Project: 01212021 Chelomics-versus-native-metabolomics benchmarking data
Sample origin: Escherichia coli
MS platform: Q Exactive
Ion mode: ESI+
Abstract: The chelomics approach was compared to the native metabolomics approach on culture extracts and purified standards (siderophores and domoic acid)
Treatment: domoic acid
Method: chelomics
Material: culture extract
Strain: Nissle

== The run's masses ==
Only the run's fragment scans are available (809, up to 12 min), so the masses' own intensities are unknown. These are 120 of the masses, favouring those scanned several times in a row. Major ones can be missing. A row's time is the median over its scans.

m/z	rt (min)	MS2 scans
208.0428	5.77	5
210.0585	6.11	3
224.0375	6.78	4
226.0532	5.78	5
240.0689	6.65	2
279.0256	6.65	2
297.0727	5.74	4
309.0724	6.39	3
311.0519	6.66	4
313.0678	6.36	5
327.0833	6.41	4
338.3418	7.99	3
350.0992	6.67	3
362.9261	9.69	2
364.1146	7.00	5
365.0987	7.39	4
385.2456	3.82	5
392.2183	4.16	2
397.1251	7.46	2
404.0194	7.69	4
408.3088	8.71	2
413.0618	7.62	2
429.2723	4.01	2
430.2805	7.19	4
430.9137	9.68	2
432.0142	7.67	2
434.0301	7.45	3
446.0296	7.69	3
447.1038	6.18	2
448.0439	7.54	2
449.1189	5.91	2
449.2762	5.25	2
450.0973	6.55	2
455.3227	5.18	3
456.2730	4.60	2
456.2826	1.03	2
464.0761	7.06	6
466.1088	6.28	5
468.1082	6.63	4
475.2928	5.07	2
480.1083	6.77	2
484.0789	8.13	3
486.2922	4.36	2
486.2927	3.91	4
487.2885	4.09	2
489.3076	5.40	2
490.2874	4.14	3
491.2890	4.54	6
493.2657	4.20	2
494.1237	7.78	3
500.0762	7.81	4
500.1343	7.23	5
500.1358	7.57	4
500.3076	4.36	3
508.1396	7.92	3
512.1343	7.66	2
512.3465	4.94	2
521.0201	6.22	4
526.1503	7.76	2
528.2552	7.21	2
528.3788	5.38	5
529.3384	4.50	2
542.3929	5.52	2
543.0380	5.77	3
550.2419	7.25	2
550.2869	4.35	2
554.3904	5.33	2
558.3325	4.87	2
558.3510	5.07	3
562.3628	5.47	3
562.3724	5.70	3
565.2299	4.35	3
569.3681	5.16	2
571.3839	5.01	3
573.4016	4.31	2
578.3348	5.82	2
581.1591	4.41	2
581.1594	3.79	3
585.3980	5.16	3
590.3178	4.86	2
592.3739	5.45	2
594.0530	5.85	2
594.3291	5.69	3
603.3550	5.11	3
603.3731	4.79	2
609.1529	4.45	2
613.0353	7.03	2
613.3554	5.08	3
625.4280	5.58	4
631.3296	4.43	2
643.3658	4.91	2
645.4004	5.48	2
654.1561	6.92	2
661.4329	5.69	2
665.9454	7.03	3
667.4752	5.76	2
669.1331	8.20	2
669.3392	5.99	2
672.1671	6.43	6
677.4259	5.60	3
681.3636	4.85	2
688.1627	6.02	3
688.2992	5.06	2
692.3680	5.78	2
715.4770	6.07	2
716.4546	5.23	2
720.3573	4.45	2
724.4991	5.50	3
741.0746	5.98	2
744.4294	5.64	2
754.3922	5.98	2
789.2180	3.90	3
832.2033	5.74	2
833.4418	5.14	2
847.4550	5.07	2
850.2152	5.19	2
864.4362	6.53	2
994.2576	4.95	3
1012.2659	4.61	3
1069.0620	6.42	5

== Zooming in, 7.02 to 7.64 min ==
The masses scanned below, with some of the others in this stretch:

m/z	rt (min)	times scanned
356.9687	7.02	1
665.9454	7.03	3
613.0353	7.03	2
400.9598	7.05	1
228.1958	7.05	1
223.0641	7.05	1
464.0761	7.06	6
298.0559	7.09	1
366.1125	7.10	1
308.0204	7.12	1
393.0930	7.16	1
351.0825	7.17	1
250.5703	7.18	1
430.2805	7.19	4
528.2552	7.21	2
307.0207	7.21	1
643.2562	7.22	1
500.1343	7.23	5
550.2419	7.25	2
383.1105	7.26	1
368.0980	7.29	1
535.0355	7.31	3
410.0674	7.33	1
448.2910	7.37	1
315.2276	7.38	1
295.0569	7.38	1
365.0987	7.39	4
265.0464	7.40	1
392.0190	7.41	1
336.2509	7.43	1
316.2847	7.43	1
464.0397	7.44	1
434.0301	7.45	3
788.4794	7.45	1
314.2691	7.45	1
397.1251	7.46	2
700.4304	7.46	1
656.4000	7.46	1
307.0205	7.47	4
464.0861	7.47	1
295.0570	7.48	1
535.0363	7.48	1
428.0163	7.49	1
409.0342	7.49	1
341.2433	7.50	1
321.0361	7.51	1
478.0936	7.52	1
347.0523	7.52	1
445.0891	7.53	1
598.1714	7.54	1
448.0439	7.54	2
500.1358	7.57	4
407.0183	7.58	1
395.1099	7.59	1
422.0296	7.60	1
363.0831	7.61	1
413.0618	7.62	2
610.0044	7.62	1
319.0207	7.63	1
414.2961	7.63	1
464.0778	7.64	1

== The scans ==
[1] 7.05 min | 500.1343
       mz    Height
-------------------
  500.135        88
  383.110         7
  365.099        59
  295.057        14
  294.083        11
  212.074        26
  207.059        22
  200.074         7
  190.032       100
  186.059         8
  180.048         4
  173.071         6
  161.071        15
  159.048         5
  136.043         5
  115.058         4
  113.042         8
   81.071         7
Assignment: Likely formula C21H29N3O5S3 ([M+H]+, ion C21H30N3O5S3+). Estimated probability 0.75.
Peak formulas, by exact mass: 500.135 C21H30N3O5S3+ precursor; 383.110 C17H23N2O4S2+; 365.099 C17H21N2O3S2+; 295.057 C13H15N2O2S2+; 294.083 C11H20NO4S2+; 212.074 C10H14NO2S+; 207.059 C10H11N2OS+; 200.074 C9H14NO2S+; 190.032 C10H8NOS+; 186.059 C8H12NO2S+; 173.071 C10H9N2O+; 161.071 C9H9N2O+; 159.048 C7H11O2S+; 136.043 C4H10NO2S+; 113.042 C6H9S+; 81.071 C6H9+

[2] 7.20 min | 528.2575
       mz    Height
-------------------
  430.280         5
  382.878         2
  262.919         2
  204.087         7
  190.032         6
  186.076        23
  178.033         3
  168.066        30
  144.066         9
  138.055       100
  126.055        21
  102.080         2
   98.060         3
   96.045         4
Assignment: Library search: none. Tentative formulas, best first: C27H39NNaO8+ 0.28. Fragments with one fitting formula: 144.066 C6H10NO3+.

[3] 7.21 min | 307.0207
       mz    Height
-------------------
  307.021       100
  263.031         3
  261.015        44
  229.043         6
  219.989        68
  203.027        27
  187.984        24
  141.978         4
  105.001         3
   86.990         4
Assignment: Tentatively O=C(O)C1CSC(c2csc(-c3ccccc3O)n2)=N1 (C13H10N2O3S2, [M+H]+). Estimated probability 0.53. Class: Carboxylic acids and derivatives.
Ranked candidates for C13H10N2O3S2 [M+H]+: 53% O=C(O)C1CSC(c2csc(-c3ccccc3O)n2)=N1; 4% C=COc1ccc2nc(C3=NC(C(=O)O)CS3)sc2c1; 43% other
Peak formulas, by exact mass: 307.021 C13H11N2O3S2+ precursor; 263.031 C12H11N2OS2+ (loss of CO2); 261.015 C12H9N2OS2+ (loss of CH2O2); 229.043 C12H9N2OS+ (loss of CH2O2S); 219.989 C10H6NOS2+ (loss of C3H5NO2); 203.027 C10H7N2OS+; 187.984 C6H6NO2S2+; 141.978 C5H4NS2+; 105.001 C3H5O2S+; 86.990 C3H3OS+

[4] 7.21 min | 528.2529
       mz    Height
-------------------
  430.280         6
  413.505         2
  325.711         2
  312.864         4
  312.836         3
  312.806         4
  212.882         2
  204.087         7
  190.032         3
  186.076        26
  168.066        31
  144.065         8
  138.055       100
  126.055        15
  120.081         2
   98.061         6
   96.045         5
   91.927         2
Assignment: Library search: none. No confident formula. Fragments with one fitting formula: 144.065 C6H10NO3+, 98.061 C5H8NO+.

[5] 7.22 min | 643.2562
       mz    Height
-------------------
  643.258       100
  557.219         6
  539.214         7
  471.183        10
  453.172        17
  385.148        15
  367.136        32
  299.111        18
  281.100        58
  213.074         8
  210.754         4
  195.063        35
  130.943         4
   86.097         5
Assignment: Likely CC(O)CC(=O)OC(C)CC(=O)OC(C)CC(=O)OC(C)CC(=O)OC(C)CC(=O)OC(C)CC(=O)OC(C)CC(=O)O (C28H44O15, [M+Na]+). Estimated probability 0.80. Class: Carboxylic acids and derivatives.
Ranked candidates for C28H44O15 [M+Na]+: 80% CC(O)CC(=O)OC(C)CC(=O)OC(C)CC(=O)OC(C)CC(=O)OC(C)CC(=O)OC(C)CC(=O)OC(C)CC(=O)O; 20% other
Peak formulas, by exact mass: 643.258 C28H44NaO15+ precursor; 557.219 C24H38NaO13+ (loss of C4H6O2); 471.183 C20H32NaO11+; 453.172 C20H30NaO10+; 367.136 C16H24NaO8+; 299.111 C12H20NaO7+; 281.100 C12H18NaO6+; 213.074 C8H14NaO5+; 195.063 C8H12NaO4+

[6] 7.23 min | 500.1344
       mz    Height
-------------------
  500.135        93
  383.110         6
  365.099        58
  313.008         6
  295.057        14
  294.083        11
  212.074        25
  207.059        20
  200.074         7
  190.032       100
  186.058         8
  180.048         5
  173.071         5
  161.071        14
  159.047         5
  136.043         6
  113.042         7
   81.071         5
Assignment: Likely formula C21H29N3O5S3 ([M+H]+, ion C21H30N3O5S3+). Estimated probability 0.75.
Peak formulas, by exact mass: 500.135 C21H30N3O5S3+ precursor; 383.110 C17H23N2O4S2+; 365.099 C17H21N2O3S2+; 295.057 C13H15N2O2S2+; 294.083 C11H20NO4S2+; 212.074 C10H14NO2S+; 207.059 C10H11N2OS+; 200.074 C9H14NO2S+; 190.032 C10H8NOS+; 186.058 C8H12NO2S+; 180.048 C9H10NOS+; 173.071 C10H9N2O+; 161.071 C9H9N2O+; 159.047 C7H11O2S+; 136.043 C4H10NO2S+; 113.042 C6H9S+; 81.071 C6H9+

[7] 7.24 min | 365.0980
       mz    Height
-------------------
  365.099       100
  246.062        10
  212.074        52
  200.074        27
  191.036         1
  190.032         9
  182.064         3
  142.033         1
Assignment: Ion formula probably C17H21N2O3S2+. Estimated probability 0.80.
Peak formulas, by exact mass: 365.099 C17H21N2O3S2+ precursor; 246.062 C10H16NO2S2+; 212.074 C10H14NO2S+; 200.074 C9H14NO2S+; 190.032 C10H8NOS+; 182.064 C9H12NOS+

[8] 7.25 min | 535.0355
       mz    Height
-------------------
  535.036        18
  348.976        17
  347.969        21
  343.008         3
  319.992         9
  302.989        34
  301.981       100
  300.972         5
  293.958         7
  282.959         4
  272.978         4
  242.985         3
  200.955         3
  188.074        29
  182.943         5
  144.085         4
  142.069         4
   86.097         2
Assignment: Reads as inorganic or metal-containing ion. Estimated probability 0.80.

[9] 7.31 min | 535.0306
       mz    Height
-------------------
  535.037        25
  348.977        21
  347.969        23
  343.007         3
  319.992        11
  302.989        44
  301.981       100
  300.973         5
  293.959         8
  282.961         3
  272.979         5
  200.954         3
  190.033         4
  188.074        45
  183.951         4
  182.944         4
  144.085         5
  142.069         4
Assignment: Reads as inorganic or metal-containing ion. Estimated probability 0.80.

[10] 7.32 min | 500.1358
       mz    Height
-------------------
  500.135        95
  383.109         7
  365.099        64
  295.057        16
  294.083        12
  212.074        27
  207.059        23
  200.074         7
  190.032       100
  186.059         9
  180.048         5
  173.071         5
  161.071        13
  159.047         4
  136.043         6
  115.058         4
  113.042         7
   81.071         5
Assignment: Likely formula C21H29N3O5S3 ([M+H]+, ion C21H30N3O5S3+). Estimated probability 0.75.
Peak formulas, by exact mass: 500.135 C21H30N3O5S3+ precursor; 383.109 C17H23N2O4S2+; 365.099 C17H21N2O3S2+; 295.057 C13H15N2O2S2+; 294.083 C11H20NO4S2+; 212.074 C10H14NO2S+; 207.059 C10H11N2OS+; 200.074 C9H14NO2S+; 190.032 C10H8NOS+; 186.059 C8H12NO2S+; 180.048 C9H10NOS+; 173.071 C10H9N2O+; 161.071 C9H9N2O+; 159.047 C7H11O2S+; 136.043 C4H10NO2S+; 113.042 C6H9S+; 81.071 C6H9+

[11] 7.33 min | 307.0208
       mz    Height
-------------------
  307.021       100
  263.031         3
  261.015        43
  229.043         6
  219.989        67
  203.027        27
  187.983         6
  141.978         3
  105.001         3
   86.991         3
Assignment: Tentatively O=C(O)C1CSC(c2csc(-c3ccccc3O)n2)=N1 (C13H10N2O3S2, [M+H]+). Estimated probability 0.55. Class: Carboxylic acids and derivatives.
Ranked candidates for C13H10N2O3S2 [M+H]+: 55% O=C(O)C1CSC(c2csc(-c3ccccc3O)n2)=N1; 6% C=COc1ccc2nc(C3=NC(C(=O)O)CS3)sc2c1; 3% O=C(O)C1CSC(C=Cc2nc3ccc(O)cc3s2)=N1; 36% other
Peak formulas, by exact mass: 307.021 C13H11N2O3S2+ precursor; 263.031 C12H11N2OS2+ (loss of CO2); 261.015 C12H9N2OS2+ (loss of CH2O2); 229.043 C12H9N2OS+ (loss of CH2O2S); 219.989 C10H6NOS2+ (loss of C3H5NO2); 203.027 C10H7N2OS+; 187.983 C6H6NO2S2+; 141.978 C5H4NS2+; 86.991 C3H3OS+

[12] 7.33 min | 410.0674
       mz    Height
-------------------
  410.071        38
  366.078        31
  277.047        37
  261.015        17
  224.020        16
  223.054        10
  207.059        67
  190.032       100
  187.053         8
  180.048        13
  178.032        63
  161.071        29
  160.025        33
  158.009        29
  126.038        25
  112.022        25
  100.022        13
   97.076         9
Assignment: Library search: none. Tentative formulas, best first: C16H16N3O8S+ 0.10. Neutral losses: CO2 to 366.078. Fragments with one fitting formula: 97.076 C5H9N2+.

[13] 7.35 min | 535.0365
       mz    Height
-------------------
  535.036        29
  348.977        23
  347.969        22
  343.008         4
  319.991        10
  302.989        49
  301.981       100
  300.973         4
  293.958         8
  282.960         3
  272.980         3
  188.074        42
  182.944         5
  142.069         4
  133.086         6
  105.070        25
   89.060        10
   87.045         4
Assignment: Reads as inorganic or metal-containing ion. Estimated probability 0.80.

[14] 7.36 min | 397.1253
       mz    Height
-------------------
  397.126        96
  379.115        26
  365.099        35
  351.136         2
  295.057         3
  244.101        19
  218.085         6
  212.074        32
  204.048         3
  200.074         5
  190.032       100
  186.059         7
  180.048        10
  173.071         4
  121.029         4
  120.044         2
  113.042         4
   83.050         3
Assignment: Likely formula C18H24N2O4S2 ([M+H]+, ion C18H25N2O4S2+). Estimated probability 0.97.
Ranked candidates for C18H24N2O4S2 [M+H]+: 6% COC(=O)C(C)(C)C(O)C1CSC(C2CSC(c3ccccc3O)=N2)N1 (in silico); 5% COC(=O)C(C)CC(O)C1CSC(C2CSC(c3ccccc3O)=N2)N1 (in silico); 3% COC(=O)CCCC(O)C1CSC(C2CSC(c3ccccc3O)=N2)N1 (in silico); 86% other
Peak formulas, by exact mass: 397.126 C18H25N2O4S2+ precursor; 379.115 C18H23N2O3S2+ (loss of H2O); 365.099 C17H21N2O3S2+ (loss of CH4O); 244.101 C11H18NO3S+; 218.085 C9H16NO3S+; 212.074 C10H14NO2S+; 200.074 C9H14NO2S+; 190.032 C10H8NOS+; 186.059 C8H12NO2S+; 180.048 C9H10NOS+; 173.071 C10H9N2O+; 113.042 C6H9S+

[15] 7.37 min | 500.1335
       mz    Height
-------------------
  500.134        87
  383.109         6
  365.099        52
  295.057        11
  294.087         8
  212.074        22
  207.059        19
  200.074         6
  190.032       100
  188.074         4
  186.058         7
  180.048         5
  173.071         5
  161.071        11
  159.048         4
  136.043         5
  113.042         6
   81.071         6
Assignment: Likely formula C21H29N3O5S3 ([M+H]+, ion C21H30N3O5S3+). Estimated probability 0.75.
Peak formulas, by exact mass: 500.134 C21H30N3O5S3+ precursor; 383.109 C17H23N2O4S2+; 365.099 C17H21N2O3S2+; 295.057 C13H15N2O2S2+; 212.074 C10H14NO2S+; 207.059 C10H11N2OS+; 200.074 C9H14NO2S+; 190.032 C10H8NOS+; 188.074 C8H14NO2S+; 186.058 C8H12NO2S+; 180.048 C9H10NOS+; 173.071 C10H9N2O+; 161.071 C9H9N2O+; 159.048 C7H11O2S+; 136.043 C4H10NO2S+; 113.042 C6H9S+; 81.071 C6H9+

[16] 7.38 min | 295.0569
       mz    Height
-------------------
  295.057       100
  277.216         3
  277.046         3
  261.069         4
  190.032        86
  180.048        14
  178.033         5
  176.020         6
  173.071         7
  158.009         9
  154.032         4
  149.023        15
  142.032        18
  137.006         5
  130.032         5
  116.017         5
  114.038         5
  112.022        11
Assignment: Likely formula C13H14N2O2S2 ([M+H]+, ion C13H15N2O2S2+). Estimated probability 0.93.
Ranked candidates for C13H14N2O2S2 [M+H]+: 20% O=CC1CSC(C2CSC(c3ccccc3O)=N2)N1 (in silico); 80% other
Peak formulas, by exact mass: 295.057 C13H15N2O2S2+ precursor; 261.069 C13H13N2O2S+ (loss of H2S); 190.032 C10H8NOS+; 180.048 C9H10NOS+; 178.033 C9H8NOS+; 176.020 C6H10NOS2+; 173.071 C10H9N2O+; 158.009 C6H8NS2+; 154.032 C7H8NOS+; 142.032 C6H8NOS+; 137.006 C7H5OS+; 130.032 C5H8NOS+; 116.017 C4H6NOS+; 114.038 C5H8NS+; 112.022 C5H6NS+

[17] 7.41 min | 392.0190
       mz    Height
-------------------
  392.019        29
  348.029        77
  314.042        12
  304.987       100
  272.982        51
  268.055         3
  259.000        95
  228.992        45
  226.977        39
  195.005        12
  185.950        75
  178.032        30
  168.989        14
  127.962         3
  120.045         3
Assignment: Ion formula probably C16H14N3O3S3+. Estimated probability 0.58.
Ranked candidates for C16H13N3O3S3 [M+H]+: 18% O=C(O)C1CSC(c2csc(C3CSC(c4ccccc4O)=N3)n2)=N1 (in silico); 82% other
Peak formulas, by exact mass: 392.019 C16H14N3O3S3+ precursor; 348.029 C15H14N3OS3+ (loss of CO2); 314.042 C15H12N3OS2+ (loss of CH2O2S); 304.987 C13H9N2OS3+ (loss of C3H5NO2); 272.982 C9H9N2O2S3+; 259.000 C12H7N2OS2+; 228.992 C8H9N2S3+; 226.977 C8H7N2S3+; 195.005 C8H7N2S2+; 178.032 C9H8NOS+; 168.989 C6H5N2S2+

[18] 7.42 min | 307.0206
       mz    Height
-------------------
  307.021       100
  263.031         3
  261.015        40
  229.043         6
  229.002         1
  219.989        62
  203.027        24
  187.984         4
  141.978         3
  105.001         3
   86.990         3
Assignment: Tentatively O=C(O)C1CSC(c2csc(-c3ccccc3O)n2)=N1 (C13H10N2O3S2, [M+H]+). Estimated probability 0.55. Class: Carboxylic acids and derivatives.
Ranked candidates for C13H10N2O3S2 [M+H]+: 55% O=C(O)C1CSC(c2csc(-c3ccccc3O)n2)=N1; 6% C=COc1ccc2nc(C3=NC(C(=O)O)CS3)sc2c1; 3% O=C(O)C1CSC(C=Cc2nc3ccc(O)cc3s2)=N1; 36% other
Peak formulas, by exact mass: 307.021 C13H11N2O3S2+ precursor; 263.031 C12H11N2OS2+ (loss of CO2); 261.015 C12H9N2OS2+ (loss of CH2O2); 229.043 C12H9N2OS+ (loss of CH2O2S); 219.989 C10H6NOS2+ (loss of C3H5NO2); 203.027 C10H7N2OS+; 187.984 C6H6NO2S2+; 141.978 C5H4NS2+; 105.001 C3H5O2S+; 86.990 C3H3OS+

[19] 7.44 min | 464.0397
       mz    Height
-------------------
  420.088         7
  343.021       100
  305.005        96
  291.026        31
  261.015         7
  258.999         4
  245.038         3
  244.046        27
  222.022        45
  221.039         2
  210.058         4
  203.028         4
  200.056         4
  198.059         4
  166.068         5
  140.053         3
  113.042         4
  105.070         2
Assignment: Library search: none. Tentative formulas, best first: C18H14N3O10S+ 0.29.

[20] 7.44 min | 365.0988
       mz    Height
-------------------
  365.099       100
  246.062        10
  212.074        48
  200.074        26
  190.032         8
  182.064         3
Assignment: Ion formula probably C17H21N2O3S2+. Estimated probability 0.80.
Peak formulas, by exact mass: 365.099 C17H21N2O3S2+ precursor; 246.062 C10H16NO2S2+; 212.074 C10H14NO2S+; 200.074 C9H14NO2S+; 190.032 C10H8NOS+; 182.064 C9H12NOS+

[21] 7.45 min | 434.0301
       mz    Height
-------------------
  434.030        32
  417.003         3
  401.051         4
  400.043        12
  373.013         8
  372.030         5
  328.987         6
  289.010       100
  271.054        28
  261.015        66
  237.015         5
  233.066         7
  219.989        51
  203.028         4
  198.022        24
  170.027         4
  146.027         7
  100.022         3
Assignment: Likely formula C18H15N3O4S3 ([M+H]+, ion C18H16N3O4S3+). Estimated probability 0.80.
Ranked candidates for C18H15N3O4S3 [M+H]+: 16% O=C(O)C1CSC(CC(=O)C2CSC(c3csc(-c4ccccc4O)n3)=N2)=N1 (in silico); 84% other
Peak formulas, by exact mass: 434.030 C18H16N3O4S3+ precursor; 400.043 C18H14N3O4S2+ (loss of H2S); 373.013 C17H13N2O2S3+ (loss of CH3NO2); 372.030 C17H14N3OS3+ (loss of CH2O3); 328.987 C15H9N2OS3+; 289.010 C13H9N2O2S2+; 271.054 C14H11N2O2S+; 261.015 C12H9N2OS2+; 237.015 C10H9N2OS2+; 219.989 C10H6NOS2+; 198.022 C8H8NO3S+; 170.027 C7H8NO2S+; 146.027 C5H8NO2S+

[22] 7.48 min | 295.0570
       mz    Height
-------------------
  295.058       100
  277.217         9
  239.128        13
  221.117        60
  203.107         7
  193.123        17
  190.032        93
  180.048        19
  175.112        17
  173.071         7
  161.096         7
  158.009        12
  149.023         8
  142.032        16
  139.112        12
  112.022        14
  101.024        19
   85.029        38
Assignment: Ion formula probably C13H15N2O2S2+. Estimated probability 0.63.
Peak formulas, by exact mass: 295.058 C13H15N2O2S2+ precursor; 203.107 C13H15O2+ (loss of N2S2); 190.032 C10H8NOS+; 180.048 C9H10NOS+; 175.112 C12H15O+; 173.071 C10H9N2O+; 161.096 C11H13O+; 158.009 C6H8NS2+; 142.032 C6H8NOS+; 112.022 C5H6NS+; 85.029 C4H5O2+

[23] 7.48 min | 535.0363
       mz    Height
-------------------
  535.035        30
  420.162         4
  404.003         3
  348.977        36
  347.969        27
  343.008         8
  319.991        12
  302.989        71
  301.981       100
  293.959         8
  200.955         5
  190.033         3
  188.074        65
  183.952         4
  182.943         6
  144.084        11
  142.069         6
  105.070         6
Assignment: Reads as inorganic or metal-containing ion. Estimated probability 0.80.

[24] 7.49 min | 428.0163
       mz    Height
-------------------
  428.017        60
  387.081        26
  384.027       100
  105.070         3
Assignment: Ion formula probably C17H15N3NaO3S3+. This ion alone may not settle the call. Estimated probability 0.72.
Peak formulas, by exact mass: 428.017 C17H15N3NaO3S3+ precursor; 384.027 C16H15N3NaOS3+ (loss of CO2)

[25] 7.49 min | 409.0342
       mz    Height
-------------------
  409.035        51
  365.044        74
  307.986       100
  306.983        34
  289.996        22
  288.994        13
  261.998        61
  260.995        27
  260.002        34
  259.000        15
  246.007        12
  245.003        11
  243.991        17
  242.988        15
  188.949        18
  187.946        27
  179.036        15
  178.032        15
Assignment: Probably not a sample metabolite as such: iron adduct ion, FeC9H23NO11S+. Estimated probability 0.64.

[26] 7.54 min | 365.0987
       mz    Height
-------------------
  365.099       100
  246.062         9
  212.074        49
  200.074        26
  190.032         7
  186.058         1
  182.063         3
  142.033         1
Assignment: Ion formula probably C17H21N2O3S2+. Estimated probability 0.80.
Peak formulas, by exact mass: 365.099 C17H21N2O3S2+ precursor; 246.062 C10H16NO2S2+; 212.074 C10H14NO2S+; 200.074 C9H14NO2S+; 190.032 C10H8NOS+; 182.063 C9H12NOS+

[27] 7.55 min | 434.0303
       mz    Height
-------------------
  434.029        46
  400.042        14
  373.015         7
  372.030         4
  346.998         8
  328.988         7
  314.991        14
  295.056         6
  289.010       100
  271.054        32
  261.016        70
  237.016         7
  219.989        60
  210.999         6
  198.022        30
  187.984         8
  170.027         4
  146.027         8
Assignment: Likely formula C18H15N3O4S3 ([M+H]+, ion C18H16N3O4S3+). Estimated probability 0.79.
Ranked candidates for C18H15N3O4S3 [M+H]+: 16% O=C(O)C1CSC(CC(=O)C2CSC(c3csc(-c4ccccc4O)n3)=N2)=N1 (in silico); 84% other
Peak formulas, by exact mass: 434.029 C18H16N3O4S3+ precursor; 400.042 C18H14N3O4S2+ (loss of H2S); 373.015 C17H13N2O2S3+ (loss of CH3NO2); 372.030 C17H14N3OS3+ (loss of CH2O3); 346.998 C15H11N2O2S3+ (loss of C3H5NO2); 328.988 C15H9N2OS3+; 289.010 C13H9N2O2S2+; 271.054 C14H11N2O2S+; 261.016 C12H9N2OS2+; 237.016 C10H9N2OS2+; 219.989 C10H6NOS2+; 210.999 C8H7N2OS2+; 198.022 C8H8NO3S+; 187.984 C6H6NO2S2+; 170.027 C7H8NO2S+; 146.027 C5H8NO2S+

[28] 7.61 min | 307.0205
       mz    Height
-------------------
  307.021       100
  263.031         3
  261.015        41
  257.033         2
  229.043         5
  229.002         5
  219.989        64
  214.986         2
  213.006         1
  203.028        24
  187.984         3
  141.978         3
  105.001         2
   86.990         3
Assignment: Tentatively O=C(O)C1CSC(c2csc(-c3ccccc3O)n2)=N1 (C13H10N2O3S2, [M+H]+). Estimated probability 0.54. Class: Carboxylic acids and derivatives.
Ranked candidates for C13H10N2O3S2 [M+H]+: 54% O=C(O)C1CSC(c2csc(-c3ccccc3O)n2)=N1; 6% C=COc1ccc2nc(C3=NC(C(=O)O)CS3)sc2c1; 3% O=C(O)C1CSC(C=Cc2nc3ccc(O)cc3s2)=N1; 37% other
Peak formulas, by exact mass: 307.021 C13H11N2O3S2+ precursor; 263.031 C12H11N2OS2+ (loss of CO2); 261.015 C12H9N2OS2+ (loss of CH2O2); 229.043 C12H9N2OS+ (loss of CH2O2S); 219.989 C10H6NOS2+ (loss of C3H5NO2); 203.028 C10H7N2OS+; 187.984 C6H6NO2S2+; 141.978 C5H4NS2+; 86.990 C3H3OS+

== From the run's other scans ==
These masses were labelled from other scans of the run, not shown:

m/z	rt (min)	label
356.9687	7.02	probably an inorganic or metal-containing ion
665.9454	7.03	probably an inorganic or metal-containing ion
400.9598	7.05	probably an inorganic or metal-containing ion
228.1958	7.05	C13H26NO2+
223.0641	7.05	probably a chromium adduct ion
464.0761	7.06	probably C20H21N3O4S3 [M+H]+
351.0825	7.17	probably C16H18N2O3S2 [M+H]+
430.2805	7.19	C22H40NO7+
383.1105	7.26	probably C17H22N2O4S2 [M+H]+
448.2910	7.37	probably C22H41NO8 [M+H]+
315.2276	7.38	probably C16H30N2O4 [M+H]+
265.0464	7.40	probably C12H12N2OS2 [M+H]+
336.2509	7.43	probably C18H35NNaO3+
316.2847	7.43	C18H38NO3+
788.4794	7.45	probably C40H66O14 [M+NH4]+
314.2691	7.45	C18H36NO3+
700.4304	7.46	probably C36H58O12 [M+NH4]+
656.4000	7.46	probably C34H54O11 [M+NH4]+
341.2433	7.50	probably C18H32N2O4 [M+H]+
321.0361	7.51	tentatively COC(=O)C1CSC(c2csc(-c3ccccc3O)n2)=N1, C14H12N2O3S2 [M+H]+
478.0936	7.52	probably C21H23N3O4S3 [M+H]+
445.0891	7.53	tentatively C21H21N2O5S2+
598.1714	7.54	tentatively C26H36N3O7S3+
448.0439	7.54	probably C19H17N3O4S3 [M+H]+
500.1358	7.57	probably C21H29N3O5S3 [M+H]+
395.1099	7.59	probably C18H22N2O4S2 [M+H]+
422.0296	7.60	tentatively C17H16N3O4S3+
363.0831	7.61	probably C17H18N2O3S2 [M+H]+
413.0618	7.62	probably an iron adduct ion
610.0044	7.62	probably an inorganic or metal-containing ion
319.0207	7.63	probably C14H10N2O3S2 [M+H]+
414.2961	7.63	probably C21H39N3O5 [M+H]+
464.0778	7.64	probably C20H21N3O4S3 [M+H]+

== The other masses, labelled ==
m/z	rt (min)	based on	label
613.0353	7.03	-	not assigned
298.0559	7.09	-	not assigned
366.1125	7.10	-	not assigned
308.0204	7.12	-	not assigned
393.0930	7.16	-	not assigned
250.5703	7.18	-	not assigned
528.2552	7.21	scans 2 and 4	not assigned
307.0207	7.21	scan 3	tentatively O=C(O)C1CSC(c2csc(-c3ccccc3O)n2)=N1, C13H10N2O3S2 [M+H]+
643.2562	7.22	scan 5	likely CC(O)CC(=O)OC(C)CC(=O)OC(C)CC(=O)OC(C)CC(=O)OC(C)CC(=O)OC(C)CC(=O)OC(C)CC(=O)O, C28H44O15 [M+Na]+, usually a lab contaminant
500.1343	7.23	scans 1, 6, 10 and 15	probably C21H29N3O5S3 [M+H]+
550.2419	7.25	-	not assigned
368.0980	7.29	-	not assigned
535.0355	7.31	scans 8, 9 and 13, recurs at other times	probably an inorganic or metal-containing ion (perhaps background, or a peak's tail)
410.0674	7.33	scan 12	not assigned
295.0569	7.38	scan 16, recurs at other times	probably C13H14N2O2S2 [M+H]+ (perhaps background, or a peak's tail)
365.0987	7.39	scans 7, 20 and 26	tentatively C17H21N2O3S2+
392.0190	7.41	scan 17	tentatively C16H14N3O3S3+
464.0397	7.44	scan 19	not assigned
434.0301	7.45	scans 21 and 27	probably C18H15N3O4S3 [M+H]+
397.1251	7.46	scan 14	probably C18H24N2O4S2 [M+H]+
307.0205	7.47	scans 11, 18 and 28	tentatively O=C(O)C1CSC(c2csc(-c3ccccc3O)n2)=N1, C13H10N2O3S2 [M+H]+
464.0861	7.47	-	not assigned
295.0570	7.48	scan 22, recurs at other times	tentatively C13H15N2O2S2+ (perhaps background, or a peak's tail)
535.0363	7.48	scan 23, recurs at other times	probably an inorganic or metal-containing ion (perhaps background, or a peak's tail)
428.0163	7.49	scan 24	tentatively C17H15N3NaO3S3+
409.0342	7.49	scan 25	probably an iron adduct ion
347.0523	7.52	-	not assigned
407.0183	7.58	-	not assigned